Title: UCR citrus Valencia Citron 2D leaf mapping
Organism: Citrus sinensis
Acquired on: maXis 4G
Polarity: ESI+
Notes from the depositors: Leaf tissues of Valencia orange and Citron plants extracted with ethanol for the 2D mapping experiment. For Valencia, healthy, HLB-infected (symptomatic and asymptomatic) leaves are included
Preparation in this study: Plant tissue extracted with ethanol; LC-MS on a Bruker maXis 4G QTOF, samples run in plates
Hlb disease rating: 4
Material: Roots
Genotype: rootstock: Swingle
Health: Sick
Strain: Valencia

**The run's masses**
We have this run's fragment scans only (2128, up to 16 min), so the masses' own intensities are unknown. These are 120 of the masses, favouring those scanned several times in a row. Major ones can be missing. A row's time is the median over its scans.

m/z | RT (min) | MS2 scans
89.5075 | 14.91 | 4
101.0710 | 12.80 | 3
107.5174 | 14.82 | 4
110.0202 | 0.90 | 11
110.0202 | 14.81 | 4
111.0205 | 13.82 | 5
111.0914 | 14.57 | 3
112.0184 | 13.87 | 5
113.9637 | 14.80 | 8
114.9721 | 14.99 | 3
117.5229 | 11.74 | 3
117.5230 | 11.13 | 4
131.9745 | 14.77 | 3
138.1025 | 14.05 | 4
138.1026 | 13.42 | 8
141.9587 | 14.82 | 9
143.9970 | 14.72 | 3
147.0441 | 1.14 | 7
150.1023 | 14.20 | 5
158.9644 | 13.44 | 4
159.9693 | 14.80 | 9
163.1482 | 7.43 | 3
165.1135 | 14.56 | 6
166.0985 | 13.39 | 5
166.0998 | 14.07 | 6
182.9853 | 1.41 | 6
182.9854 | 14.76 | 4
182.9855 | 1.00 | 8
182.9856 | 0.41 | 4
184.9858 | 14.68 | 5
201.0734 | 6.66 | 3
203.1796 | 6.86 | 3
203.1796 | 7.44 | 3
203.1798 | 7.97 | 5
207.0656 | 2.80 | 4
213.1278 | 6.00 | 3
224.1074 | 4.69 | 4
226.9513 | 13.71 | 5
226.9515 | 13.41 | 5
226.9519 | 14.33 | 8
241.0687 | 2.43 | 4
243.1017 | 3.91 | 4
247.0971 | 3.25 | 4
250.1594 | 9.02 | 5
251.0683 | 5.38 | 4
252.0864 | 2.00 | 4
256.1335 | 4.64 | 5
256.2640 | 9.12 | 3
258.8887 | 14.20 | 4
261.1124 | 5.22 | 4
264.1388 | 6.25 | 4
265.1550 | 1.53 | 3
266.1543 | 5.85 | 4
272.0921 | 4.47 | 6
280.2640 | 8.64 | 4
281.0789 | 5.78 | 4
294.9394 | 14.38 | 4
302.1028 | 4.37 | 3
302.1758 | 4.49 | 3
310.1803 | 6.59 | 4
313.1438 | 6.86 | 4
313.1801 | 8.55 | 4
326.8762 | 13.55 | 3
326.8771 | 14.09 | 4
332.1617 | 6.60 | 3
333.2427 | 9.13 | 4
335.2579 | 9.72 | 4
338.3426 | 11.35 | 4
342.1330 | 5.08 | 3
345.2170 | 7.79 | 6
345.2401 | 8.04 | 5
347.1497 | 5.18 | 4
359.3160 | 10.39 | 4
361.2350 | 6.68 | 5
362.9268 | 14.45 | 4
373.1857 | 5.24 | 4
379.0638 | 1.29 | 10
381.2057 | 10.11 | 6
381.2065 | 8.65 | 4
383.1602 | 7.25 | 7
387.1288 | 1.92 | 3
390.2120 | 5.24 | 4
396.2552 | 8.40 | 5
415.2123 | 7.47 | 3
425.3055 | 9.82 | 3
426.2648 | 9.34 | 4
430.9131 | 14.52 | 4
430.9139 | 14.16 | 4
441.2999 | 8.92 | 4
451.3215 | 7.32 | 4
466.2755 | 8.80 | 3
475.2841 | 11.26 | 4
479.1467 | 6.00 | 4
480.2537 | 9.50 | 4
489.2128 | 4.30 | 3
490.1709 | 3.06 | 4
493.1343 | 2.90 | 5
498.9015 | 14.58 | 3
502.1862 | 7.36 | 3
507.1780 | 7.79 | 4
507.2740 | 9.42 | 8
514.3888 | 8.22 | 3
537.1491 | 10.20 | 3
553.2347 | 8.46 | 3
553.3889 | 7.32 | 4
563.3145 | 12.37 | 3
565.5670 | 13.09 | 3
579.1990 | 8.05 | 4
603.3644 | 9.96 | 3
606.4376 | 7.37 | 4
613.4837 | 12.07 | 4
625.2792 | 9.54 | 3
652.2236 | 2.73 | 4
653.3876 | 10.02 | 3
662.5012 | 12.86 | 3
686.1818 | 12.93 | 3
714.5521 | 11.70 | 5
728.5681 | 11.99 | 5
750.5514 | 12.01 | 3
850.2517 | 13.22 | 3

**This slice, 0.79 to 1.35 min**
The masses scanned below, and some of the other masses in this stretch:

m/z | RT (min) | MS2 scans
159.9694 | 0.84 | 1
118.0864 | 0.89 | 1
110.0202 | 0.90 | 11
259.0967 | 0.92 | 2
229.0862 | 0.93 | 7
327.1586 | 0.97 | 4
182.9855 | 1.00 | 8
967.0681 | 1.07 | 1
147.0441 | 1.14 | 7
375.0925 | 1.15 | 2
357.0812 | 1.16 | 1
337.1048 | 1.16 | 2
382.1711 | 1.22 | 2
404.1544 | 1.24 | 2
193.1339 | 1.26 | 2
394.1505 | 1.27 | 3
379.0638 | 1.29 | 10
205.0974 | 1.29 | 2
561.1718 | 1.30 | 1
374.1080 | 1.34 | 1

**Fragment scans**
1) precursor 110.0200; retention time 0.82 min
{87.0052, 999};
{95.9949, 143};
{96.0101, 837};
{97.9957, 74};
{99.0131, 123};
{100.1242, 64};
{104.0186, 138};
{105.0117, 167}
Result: Reads as inorganic or metal-containing ion. A better scan would help confirm this. Estimated probability 0.90.

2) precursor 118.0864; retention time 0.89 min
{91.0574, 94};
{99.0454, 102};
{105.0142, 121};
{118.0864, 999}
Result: The ion is C5H12NO2+.

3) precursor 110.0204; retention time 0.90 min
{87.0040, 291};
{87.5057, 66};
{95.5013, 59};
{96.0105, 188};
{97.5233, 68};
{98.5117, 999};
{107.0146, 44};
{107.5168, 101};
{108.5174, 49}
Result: Reads as inorganic or metal-containing ion. A better scan would help confirm this. Estimated probability 0.90.

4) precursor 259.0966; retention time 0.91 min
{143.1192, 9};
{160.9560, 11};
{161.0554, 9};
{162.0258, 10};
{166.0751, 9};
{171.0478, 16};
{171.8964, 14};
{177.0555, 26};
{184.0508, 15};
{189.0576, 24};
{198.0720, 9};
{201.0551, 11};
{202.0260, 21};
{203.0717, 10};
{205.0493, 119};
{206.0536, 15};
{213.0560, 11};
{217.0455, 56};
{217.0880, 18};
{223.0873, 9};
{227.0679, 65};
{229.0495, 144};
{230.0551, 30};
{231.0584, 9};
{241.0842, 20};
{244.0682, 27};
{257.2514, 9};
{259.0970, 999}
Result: Likely formula C15H14O4 ([M+H]+, ion C15H15O4+). A better scan would help confirm this. Estimated probability 0.78.
Peak formulas, by exact mass: 177.0555 = C10H9O3+ (loss of C5H6O) | 201.0551 = C12H9O3+ (loss of C3H6O) | 202.0260 = C11H6O4+• | 205.0493 = C11H9O4+ (loss of C4H6) | 229.0495 = C13H9O4+ (loss of C2H6) | 259.0970 = C15H15O4+ precursor
Possible structures for C15H14O4 [M+H]+ (probability): Ptaeroxylin, CC1=CCc2c(cc3oc(C)cc(=O)c3c2O)OC1, p=28% | C=C(C)C1OC1c1cc2ccc(=O)oc2cc1OC, p=3% | other, p=69%

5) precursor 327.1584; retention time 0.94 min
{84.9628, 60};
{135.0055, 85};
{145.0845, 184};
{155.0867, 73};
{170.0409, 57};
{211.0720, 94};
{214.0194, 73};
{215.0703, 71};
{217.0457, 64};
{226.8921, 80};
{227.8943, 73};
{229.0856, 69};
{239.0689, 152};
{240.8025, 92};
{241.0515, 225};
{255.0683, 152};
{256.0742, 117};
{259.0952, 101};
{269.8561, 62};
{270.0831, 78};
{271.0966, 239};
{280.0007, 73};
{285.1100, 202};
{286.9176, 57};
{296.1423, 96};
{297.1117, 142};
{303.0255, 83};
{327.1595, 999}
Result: Ion formula probably C20H23O4+. A better scan would help confirm this.

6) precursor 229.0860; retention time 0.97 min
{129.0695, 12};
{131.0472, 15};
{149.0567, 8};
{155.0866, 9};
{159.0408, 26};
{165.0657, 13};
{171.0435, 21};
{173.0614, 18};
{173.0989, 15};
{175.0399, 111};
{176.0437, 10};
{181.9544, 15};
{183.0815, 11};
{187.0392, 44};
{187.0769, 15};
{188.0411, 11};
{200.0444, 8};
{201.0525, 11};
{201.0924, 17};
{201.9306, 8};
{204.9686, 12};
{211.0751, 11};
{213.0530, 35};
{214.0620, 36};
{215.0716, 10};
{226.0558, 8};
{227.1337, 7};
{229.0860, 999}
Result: Likely formula C14H12O3 ([M+H]+, ion C14H13O3+). Estimated probability 0.80. Class: Coumarins and derivatives. A better scan would help confirm this.
Peak formulas, by exact mass: 129.0695 = C10H9+ | 155.0866 = C12H11+ (loss of C2H2O3) | 171.0435 = C11H7O2+ (loss of C3H6O) | 175.0399 = C10H7O3+ (loss of C4H6) | 183.0815 = C13H11O+ (loss of CH2O2) | 187.0392 = C11H7O3+ (loss of C3H6) | 211.0751 = C14H11O2+ (loss of H2O) | 214.0620 = C13H10O3+• | 215.0716 = C13H11O3+ (loss of CH2) | 229.0860 = C14H13O3+ precursor
Possible structures for C14H12O3 [M+H]+ (probability): Seselin, CC1(C)C=Cc2c(ccc3ccc(=O)oc23)O1, p=8% | angenomalin, C=C(C)C1Cc2c(ccc3ccc(=O)oc23)O1, p=7% | other, p=85%

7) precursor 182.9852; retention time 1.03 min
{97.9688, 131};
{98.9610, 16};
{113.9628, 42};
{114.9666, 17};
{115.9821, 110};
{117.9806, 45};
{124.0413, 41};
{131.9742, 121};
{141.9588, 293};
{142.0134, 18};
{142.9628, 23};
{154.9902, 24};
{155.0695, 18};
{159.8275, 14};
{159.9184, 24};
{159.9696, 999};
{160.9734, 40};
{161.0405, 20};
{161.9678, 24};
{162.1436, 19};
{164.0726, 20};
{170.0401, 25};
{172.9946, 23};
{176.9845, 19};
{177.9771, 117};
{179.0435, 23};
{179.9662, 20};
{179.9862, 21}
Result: Reads as inorganic or metal-containing ion. Estimated probability 0.80.

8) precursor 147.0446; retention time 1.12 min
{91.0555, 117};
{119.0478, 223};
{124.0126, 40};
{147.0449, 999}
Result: Ion formula probably C9H7O2+. A better scan would help confirm this.

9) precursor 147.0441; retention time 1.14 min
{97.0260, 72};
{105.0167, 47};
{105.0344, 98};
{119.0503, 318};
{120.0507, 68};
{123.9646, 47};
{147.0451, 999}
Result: Ion formula probably C9H7O2+. Estimated probability 0.87.
Peak formulas, by exact mass: 105.0344 = C7H5O+ (loss of C2H2O) | 119.0503 = C8H7O+ (loss of CO) | 147.0451 = C9H7O2+ precursor

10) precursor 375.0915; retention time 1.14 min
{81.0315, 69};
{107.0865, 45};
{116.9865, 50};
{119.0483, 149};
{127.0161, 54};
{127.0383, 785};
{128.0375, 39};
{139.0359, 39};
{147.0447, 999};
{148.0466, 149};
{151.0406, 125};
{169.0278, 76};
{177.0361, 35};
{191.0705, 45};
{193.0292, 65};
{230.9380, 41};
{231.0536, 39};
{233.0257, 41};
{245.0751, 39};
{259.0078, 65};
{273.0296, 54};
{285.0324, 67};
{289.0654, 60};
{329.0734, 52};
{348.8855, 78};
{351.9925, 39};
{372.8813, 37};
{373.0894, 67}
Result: Likely formula C15H18O11 ([M+H]+, ion C15H19O11+). A better scan would help confirm this. Estimated probability 0.76.
Peak formulas, by exact mass: 107.0865 = C8H11+ | 119.0483 = C8H7O+ | 127.0383 = C6H7O3+ | 147.0447 = C9H7O2+ | 191.0705 = C11H11O3+ | 259.0078 = C9H7O9+

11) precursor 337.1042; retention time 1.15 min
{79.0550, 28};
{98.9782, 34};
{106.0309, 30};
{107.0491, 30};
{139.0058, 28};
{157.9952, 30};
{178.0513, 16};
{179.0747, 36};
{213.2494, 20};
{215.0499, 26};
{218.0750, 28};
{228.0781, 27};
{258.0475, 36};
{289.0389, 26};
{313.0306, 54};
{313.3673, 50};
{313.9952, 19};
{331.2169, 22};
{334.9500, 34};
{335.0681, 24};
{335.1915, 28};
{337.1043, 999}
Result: Ion formula probably C18H18NaO5+. Another ion of the same compound would help confirm this.

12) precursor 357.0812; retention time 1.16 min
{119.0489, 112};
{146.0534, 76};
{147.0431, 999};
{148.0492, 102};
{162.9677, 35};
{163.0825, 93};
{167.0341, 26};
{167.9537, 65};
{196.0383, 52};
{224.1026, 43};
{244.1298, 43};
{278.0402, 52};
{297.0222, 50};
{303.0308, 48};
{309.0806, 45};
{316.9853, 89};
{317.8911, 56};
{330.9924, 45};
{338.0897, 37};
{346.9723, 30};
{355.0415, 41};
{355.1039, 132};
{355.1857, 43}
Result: Ion formula probably C15H17O10+. Another ion of the same compound would help confirm this.

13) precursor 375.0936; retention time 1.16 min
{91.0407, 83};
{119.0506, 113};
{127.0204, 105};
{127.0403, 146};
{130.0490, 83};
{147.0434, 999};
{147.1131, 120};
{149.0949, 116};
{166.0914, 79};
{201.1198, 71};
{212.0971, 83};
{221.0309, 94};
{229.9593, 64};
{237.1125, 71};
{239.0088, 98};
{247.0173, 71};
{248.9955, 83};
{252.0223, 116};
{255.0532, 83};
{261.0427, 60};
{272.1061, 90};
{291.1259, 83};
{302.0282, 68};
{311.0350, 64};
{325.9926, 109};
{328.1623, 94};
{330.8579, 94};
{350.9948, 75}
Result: Likely formula C15H18O11 ([M+H]+, ion C15H19O11+). A better scan would help confirm this. Estimated probability 0.75.
Peak formulas, by exact mass: 147.0434 = C9H7O2+

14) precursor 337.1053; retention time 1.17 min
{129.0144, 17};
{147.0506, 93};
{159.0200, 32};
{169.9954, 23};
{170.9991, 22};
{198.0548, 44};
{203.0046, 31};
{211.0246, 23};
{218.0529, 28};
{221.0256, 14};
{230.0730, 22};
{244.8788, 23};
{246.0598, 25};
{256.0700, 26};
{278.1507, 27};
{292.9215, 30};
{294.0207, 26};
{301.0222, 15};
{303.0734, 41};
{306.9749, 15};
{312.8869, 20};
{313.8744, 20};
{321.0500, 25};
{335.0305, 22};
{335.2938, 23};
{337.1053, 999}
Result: The ion is C18H18NaO5+. Another ion of the same compound would help confirm this.

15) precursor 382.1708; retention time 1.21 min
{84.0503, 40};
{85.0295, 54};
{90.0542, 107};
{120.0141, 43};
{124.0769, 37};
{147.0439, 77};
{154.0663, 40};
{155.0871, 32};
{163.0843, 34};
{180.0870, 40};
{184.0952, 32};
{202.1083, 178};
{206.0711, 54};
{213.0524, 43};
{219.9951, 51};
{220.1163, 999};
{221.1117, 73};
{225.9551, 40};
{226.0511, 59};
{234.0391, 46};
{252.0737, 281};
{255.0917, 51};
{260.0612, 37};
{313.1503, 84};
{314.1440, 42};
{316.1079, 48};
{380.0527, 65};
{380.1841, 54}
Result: The ion is C15H28NO10+. A better scan would help confirm this.

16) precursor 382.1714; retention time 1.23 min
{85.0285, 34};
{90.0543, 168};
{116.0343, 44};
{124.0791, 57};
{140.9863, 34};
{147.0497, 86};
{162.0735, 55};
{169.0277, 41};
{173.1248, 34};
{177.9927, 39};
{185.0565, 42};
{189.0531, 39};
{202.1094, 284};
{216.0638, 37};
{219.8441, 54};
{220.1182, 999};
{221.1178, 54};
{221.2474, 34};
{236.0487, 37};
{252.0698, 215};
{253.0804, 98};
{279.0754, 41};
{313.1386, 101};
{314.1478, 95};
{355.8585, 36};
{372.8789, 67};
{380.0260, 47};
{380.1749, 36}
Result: Ion formula probably C15H28NO10+. Estimated probability 0.60.
Peak formulas, by exact mass: 90.0543 = C3H8NO2+ | 116.0343 = C4H6NO3+ | 220.1182 = C9H18NO5+ | 221.1178 = C13H17O3+

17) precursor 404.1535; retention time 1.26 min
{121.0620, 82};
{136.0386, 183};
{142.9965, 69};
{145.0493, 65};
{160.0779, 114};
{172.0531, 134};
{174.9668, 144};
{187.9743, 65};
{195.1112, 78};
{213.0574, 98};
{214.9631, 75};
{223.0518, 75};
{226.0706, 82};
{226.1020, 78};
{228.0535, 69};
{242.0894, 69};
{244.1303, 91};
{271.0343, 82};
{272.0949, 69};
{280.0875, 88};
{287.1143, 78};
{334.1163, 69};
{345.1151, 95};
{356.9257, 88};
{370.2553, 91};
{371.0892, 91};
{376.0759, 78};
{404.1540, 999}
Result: The ion is C15H27NNaO10+. Another ion of the same compound would help confirm this.

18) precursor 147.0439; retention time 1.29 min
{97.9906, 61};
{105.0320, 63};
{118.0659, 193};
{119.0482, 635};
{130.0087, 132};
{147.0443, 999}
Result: Ion formula probably C9H7O2+.

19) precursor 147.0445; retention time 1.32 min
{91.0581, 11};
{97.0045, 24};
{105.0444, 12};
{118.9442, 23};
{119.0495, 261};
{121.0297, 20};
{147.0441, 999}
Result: The ion is C9H7O2+. A better scan would help confirm this. Estimated probability 0.97.
Peak formulas, by exact mass: 119.0495 = C8H7O+ (loss of CO) | 147.0441 = C9H7O2+ precursor

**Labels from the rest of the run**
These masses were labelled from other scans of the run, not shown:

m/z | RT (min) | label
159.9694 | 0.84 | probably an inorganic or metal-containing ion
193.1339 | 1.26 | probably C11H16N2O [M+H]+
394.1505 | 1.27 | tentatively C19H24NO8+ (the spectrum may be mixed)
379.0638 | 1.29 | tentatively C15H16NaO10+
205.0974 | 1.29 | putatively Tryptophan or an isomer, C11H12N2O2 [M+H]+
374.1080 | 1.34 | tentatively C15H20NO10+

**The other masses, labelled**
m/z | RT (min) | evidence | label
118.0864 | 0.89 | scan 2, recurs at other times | probably C5H12NO2+ (perhaps background, or a peak's tail)
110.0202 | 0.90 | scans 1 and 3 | probably an inorganic or metal-containing ion
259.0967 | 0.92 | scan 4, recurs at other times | probably C15H14O4 [M+H]+ (perhaps background, or a peak's tail)
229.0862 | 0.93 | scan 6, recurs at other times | probably C14H12O3 [M+H]+ (perhaps background, or a peak's tail)
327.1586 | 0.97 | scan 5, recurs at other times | tentatively C20H23O4+ (perhaps background, or a peak's tail)
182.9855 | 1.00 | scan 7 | probably an inorganic or metal-containing ion
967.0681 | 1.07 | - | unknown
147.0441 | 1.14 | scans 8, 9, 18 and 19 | tentatively C9H7O2+
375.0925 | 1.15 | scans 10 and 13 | probably C15H18O11 [M+H]+
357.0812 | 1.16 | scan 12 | tentatively C15H17O10+
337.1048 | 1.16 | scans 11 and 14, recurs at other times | tentatively C18H18NaO5+ (perhaps background, or a peak's tail)
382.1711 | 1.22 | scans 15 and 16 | probably C15H28NO10+
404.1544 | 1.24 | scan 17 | probably C15H27NNaO10+
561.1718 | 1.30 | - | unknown